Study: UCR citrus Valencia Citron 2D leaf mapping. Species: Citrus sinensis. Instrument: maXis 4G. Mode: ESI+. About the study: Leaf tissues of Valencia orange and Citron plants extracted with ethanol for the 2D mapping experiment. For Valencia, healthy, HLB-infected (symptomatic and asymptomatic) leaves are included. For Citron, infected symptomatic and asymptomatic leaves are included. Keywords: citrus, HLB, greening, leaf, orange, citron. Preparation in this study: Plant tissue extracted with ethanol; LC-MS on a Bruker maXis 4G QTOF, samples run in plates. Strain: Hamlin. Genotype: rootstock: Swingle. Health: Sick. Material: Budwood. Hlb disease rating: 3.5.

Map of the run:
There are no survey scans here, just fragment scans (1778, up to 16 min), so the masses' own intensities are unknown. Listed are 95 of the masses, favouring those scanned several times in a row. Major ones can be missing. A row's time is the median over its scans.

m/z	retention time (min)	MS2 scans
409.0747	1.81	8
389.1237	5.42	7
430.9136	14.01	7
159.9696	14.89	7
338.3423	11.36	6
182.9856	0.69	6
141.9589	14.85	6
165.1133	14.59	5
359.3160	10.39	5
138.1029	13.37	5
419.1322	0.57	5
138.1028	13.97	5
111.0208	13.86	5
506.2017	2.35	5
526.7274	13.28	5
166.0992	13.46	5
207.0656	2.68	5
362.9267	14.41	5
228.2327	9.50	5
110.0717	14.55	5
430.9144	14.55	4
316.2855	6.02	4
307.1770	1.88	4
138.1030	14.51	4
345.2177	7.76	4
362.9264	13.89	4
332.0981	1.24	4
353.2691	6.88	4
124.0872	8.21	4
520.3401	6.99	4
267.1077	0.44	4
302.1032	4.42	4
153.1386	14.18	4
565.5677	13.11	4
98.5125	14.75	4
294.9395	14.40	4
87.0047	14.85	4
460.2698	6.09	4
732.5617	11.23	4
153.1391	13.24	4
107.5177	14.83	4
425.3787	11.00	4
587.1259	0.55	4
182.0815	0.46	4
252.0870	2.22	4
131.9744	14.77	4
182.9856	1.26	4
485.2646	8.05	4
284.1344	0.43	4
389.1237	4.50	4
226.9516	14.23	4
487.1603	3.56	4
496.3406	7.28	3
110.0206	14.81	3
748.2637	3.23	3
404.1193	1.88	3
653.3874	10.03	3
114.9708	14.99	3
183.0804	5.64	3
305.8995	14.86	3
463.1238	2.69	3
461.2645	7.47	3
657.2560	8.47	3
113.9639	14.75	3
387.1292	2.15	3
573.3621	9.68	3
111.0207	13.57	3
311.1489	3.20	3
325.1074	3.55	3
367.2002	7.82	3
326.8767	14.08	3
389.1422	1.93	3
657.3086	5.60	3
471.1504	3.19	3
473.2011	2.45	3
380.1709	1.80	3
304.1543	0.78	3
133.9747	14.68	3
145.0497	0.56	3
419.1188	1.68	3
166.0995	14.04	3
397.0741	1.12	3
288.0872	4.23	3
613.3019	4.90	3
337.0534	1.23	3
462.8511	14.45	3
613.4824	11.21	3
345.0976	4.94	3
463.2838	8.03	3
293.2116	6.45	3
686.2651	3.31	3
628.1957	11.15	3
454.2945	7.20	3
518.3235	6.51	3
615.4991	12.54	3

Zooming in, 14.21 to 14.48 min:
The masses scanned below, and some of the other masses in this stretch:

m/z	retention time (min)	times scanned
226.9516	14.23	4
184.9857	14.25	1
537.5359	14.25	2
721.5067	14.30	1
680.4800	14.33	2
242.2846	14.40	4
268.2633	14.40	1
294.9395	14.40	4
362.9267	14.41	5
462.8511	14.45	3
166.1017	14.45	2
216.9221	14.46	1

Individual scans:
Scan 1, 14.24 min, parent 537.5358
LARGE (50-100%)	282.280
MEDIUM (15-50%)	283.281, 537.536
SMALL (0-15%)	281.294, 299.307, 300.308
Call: [M+H]+ of C34H68N2O2; a weak lead is N-[2-(hexadecanoylamino)ethyl]hexadecanamide, CCCCCCCCCCCCCCCC(=O)NCCNC(=O)CCCCCCCCCCCCCCC or something close to it. Confidence 0.66. Class: Fatty Acyls.
Peak formulas, by exact mass:
- m/z 537.536 precursor
- m/z 299.307 C18H39N2O+
- m/z 282.280 C18H36NO+
- m/z 281.294 C18H37N2+

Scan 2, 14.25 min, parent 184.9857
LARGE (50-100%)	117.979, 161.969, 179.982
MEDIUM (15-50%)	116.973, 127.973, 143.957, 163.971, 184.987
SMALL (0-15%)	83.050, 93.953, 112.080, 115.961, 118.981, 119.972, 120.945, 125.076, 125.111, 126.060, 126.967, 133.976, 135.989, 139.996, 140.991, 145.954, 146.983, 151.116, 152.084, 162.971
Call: Reads as inorganic or metal-containing ion. Confidence 0.80.

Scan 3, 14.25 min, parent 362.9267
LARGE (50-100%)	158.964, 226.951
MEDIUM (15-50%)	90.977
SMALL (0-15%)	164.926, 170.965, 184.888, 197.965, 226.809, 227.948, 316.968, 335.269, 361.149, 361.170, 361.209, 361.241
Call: Reads as salt cluster ion. Confidence 0.80.

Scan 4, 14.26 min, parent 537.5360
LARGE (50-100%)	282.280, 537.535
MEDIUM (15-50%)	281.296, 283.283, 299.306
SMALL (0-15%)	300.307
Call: [M+H]+ of C34H68N2O2; a weak lead is N-[2-(hexadecanoylamino)ethyl]hexadecanamide, CCCCCCCCCCCCCCCC(=O)NCCNC(=O)CCCCCCCCCCCCCCC or something close to it. Confidence 0.68. Class: Fatty Acyls.
Peak formulas, by exact mass:
- m/z 537.535 precursor
- m/z 299.306 C18H39N2O+
- m/z 282.280 C18H36NO+
- m/z 281.296 C18H37N2+

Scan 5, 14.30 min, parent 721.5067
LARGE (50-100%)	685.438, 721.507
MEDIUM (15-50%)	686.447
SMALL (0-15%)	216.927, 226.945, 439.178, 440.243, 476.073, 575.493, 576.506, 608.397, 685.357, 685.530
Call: Best ion formula, uncertain: C44H70N2O4P+. This ion alone may not settle the call. Some main peaks are unassigned, so the spectrum may be mixed.

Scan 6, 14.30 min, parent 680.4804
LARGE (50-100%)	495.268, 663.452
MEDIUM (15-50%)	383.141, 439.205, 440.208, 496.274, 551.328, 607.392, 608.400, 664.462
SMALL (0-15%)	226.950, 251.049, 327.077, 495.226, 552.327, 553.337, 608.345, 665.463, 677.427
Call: Likely Tris(2,4-di-tert-butylphenyl)phosphate, CC(C)(C)c1ccc(OP(=O)(Oc2ccc(C(C)(C)C)cc2C(C)(C)C)Oc2ccc(C(C)(C)C)cc2C(C)(C)C)c(C(C)(C)C)c1 (C42H63O4P, [M+NH4]+). Confidence 0.77. Class: Organic phosphoric acids and derivatives.
Structure candidates for C42H63O4P [M+NH4]+, most likely first:
- Tris(2,4-di-tert-butylphenyl)phosphate, CC(C)(C)c1ccc(OP(=O)(Oc2ccc(C(C)(C)C)cc2C(C)(C)C)Oc2ccc(C(C)(C)C)cc2C(C)(C)C)c(C(C)(C)C)c1: 77%
- other: 23%
Peak formulas, by exact mass:
- m/z 663.452 C42H64O4P+
- m/z 607.392 C38H56O4P+
- m/z 552.327 C33H47NO4P+
- m/z 551.328 C34H48O4P+
- m/z 495.268 C30H40O4P+
- m/z 439.205 C26H32O4P+
- m/z 383.141 C22H24O4P+

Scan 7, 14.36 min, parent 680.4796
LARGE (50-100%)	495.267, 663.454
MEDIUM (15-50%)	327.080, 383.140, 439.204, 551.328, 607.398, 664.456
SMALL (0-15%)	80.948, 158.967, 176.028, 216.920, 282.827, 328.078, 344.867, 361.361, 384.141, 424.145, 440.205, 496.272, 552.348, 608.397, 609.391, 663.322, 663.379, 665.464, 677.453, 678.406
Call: Likely Tris(2,4-di-tert-butylphenyl)phosphate, CC(C)(C)c1ccc(OP(=O)(Oc2ccc(C(C)(C)C)cc2C(C)(C)C)Oc2ccc(C(C)(C)C)cc2C(C)(C)C)c(C(C)(C)C)c1 (C42H63O4P, [M+NH4]+). Confidence 0.81. Class: Organic phosphoric acids and derivatives.
Structure candidates for C42H63O4P [M+NH4]+, most likely first:
- Tris(2,4-di-tert-butylphenyl)phosphate, CC(C)(C)c1ccc(OP(=O)(Oc2ccc(C(C)(C)C)cc2C(C)(C)C)Oc2ccc(C(C)(C)C)cc2C(C)(C)C)c(C(C)(C)C)c1: 81%
- other: 19%
Peak formulas, by exact mass:
- m/z 663.454 C42H64O4P+
- m/z 551.328 C34H48O4P+
- m/z 495.267 C30H40O4P+
- m/z 439.204 C26H32O4P+
- m/z 383.140 C22H24O4P+

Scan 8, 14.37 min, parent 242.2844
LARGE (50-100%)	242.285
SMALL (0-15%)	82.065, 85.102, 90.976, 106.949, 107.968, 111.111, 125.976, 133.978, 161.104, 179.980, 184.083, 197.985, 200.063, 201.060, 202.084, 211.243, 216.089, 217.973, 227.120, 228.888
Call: Best ion formula, uncertain: C16H36N+.

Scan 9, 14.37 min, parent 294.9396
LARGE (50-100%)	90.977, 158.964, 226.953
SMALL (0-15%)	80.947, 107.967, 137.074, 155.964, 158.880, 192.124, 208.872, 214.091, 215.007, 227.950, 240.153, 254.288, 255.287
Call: Reads as salt cluster ion. Confidence 0.97.

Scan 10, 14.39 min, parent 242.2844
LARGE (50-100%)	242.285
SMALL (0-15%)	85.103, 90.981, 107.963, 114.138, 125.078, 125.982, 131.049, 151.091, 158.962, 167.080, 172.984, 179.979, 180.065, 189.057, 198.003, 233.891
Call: Best ion formula, uncertain: C16H36N+.

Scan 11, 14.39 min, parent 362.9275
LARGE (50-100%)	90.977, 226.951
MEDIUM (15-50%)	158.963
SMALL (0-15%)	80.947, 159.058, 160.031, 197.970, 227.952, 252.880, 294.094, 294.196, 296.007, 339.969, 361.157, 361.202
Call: Reads as salt cluster ion. Confidence 0.80.

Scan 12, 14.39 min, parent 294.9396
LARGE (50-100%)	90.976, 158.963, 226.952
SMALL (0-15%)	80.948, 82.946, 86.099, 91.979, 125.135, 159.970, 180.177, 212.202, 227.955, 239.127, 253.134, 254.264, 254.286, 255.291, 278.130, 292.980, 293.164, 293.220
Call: Reads as salt cluster ion. Confidence 0.97.

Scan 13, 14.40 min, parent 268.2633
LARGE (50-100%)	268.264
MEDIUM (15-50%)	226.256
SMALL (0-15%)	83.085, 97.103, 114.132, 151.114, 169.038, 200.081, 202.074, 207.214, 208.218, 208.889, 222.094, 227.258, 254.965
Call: Best ion formula, uncertain: C17H34NO+.

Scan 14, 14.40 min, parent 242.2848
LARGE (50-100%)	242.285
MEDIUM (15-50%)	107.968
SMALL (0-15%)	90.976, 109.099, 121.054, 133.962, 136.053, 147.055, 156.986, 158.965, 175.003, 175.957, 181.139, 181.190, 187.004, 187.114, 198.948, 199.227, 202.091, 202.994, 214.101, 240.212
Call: Best ion formula, uncertain: C16H36N+. This scan alone may not settle the call.

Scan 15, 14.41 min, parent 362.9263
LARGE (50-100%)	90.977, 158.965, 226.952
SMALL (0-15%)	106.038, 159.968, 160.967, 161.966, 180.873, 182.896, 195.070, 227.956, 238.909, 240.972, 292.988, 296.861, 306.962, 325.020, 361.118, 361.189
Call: Reads as salt cluster ion. Confidence 0.80.

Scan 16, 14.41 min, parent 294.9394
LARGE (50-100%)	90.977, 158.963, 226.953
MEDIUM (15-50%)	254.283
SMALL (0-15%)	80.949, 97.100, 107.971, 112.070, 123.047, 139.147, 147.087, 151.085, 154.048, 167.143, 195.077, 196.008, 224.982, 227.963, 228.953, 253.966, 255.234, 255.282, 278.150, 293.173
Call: Reads as salt cluster ion. Confidence 0.97.

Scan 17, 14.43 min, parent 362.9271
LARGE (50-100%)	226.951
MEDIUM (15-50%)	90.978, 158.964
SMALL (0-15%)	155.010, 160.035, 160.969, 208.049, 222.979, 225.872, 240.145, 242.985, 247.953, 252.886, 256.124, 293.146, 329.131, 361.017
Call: Reads as salt cluster ion. Confidence 0.80.

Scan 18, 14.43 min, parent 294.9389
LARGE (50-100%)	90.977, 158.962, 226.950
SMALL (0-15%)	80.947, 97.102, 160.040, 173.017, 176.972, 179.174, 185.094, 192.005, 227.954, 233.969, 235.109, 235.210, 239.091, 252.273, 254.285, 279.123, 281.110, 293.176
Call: Reads as salt cluster ion. Confidence 0.97.

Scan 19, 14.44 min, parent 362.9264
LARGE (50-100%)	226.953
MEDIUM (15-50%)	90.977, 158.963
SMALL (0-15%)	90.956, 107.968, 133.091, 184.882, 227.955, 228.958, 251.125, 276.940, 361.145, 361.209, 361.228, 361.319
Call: Reads as salt cluster ion. This scan alone may not settle the call. Confidence 0.78.

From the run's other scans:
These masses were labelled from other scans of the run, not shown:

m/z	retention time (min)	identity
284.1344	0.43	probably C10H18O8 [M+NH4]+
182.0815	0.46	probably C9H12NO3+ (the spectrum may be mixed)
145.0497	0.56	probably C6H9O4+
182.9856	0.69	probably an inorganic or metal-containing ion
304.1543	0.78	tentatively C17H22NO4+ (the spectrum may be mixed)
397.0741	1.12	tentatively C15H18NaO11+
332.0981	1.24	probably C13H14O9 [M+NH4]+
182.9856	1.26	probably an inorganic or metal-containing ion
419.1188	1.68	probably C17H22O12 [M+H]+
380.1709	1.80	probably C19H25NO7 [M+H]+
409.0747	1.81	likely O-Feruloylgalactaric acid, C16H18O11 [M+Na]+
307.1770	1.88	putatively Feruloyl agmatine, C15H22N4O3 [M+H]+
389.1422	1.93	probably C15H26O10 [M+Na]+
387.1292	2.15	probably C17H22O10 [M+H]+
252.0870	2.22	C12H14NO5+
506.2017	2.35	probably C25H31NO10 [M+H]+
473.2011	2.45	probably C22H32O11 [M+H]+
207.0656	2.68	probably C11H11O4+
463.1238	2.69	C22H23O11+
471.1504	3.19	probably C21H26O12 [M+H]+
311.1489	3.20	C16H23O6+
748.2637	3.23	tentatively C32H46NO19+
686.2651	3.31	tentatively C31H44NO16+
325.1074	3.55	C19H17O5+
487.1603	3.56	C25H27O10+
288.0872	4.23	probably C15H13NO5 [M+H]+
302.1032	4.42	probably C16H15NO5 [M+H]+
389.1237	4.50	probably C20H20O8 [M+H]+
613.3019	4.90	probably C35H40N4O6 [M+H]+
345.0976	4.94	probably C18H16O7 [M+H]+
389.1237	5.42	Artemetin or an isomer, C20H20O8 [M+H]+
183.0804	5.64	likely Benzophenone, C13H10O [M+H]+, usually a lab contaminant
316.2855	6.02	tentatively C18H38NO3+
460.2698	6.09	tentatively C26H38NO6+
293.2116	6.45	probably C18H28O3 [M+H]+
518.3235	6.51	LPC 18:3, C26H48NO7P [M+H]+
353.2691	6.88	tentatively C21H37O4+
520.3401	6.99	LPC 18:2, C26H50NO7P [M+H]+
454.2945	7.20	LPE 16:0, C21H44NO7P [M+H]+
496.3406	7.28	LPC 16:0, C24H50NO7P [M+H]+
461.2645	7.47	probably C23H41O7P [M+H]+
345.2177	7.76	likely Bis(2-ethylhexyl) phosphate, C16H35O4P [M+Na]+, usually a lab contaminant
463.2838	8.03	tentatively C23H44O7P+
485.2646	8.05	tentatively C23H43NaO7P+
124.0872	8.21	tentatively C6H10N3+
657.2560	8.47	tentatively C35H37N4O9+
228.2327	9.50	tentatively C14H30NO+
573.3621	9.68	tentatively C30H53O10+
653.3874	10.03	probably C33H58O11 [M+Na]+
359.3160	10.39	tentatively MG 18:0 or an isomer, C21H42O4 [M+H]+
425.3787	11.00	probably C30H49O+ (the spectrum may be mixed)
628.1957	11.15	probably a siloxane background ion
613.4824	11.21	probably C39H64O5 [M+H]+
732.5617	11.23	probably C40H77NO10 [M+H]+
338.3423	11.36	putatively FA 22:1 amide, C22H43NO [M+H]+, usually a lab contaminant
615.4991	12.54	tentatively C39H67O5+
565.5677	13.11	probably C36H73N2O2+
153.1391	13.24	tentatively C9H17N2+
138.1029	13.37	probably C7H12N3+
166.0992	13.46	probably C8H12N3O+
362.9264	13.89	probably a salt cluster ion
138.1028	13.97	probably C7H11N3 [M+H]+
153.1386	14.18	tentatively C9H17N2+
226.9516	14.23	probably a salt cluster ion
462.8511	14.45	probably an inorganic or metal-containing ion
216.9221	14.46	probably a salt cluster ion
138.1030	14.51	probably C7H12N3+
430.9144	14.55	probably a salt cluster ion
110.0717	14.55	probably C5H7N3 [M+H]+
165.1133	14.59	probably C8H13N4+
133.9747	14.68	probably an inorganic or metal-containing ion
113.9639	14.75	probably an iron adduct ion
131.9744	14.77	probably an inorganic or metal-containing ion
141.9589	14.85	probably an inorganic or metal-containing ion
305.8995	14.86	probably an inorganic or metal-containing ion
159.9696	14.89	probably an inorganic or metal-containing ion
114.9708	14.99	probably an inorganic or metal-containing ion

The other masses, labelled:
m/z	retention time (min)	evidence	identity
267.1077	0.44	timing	probably [M+H]+ of the molecule that gives 284.1344 (C10H18O8)
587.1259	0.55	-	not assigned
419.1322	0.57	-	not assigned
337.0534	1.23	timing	probably [M+Na]+ of the molecule that gives 332.0981 (C13H14O9)
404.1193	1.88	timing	probably [M+NH4]+ of the molecule that gives 409.0747 (likely O-Feruloylgalactaric acid)
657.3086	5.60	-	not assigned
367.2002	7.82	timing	probably [M+2Na-H]+ of the molecule that gives 345.2177 (likely Bis(2-ethylhexyl) phosphate), usually a lab contaminant
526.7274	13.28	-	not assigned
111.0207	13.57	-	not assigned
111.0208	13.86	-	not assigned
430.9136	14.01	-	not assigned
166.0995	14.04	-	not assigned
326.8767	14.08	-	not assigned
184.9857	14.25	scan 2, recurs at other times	probably an inorganic or metal-containing ion (perhaps background, or a peak's tail)
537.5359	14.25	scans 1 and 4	tentatively N-[2-(hexadecanoylamino)ethyl]hexadecanamide or an isomer, C34H68N2O2 [M+H]+, usually a lab contaminant
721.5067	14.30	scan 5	tentatively C44H70N2O4P+ (the spectrum may be mixed)
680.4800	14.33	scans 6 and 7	likely Tris(2,4-di-tert-butylphenyl)phosphate, C42H63O4P [M+NH4]+, usually a lab contaminant
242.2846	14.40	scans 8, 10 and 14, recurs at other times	tentatively C16H36N+ (perhaps background, or a peak's tail)
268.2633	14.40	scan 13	tentatively C17H34NO+
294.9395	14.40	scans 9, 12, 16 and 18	probably a salt cluster ion
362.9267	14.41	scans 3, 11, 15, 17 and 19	probably a salt cluster ion
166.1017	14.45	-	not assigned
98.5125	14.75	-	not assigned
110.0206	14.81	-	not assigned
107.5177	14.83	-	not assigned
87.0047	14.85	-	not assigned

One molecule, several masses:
- At 0.43 min, 2 masses probably come from one molecule, C10H18O8: 284.1344 [M+NH4]+ and 267.1077 [M+H]+.
- At 1.24 min, 2 masses probably come from one molecule, C13H14O9: 332.0981 [M+NH4]+ and 337.0534 [M+Na]+.
- At 1.81 min, 2 masses probably come from one molecule, likely O-Feruloylgalactaric acid (C16H18O11): 409.0747 [M+Na]+ and 404.1193 [M+NH4]+.
- At 7.76 min, 2 masses probably come from one molecule, likely Bis(2-ethylhexyl) phosphate (C16H35O4P), usually a lab contaminant: 345.2177 [M+Na]+ and 367.2002 [M+2Na-H]+.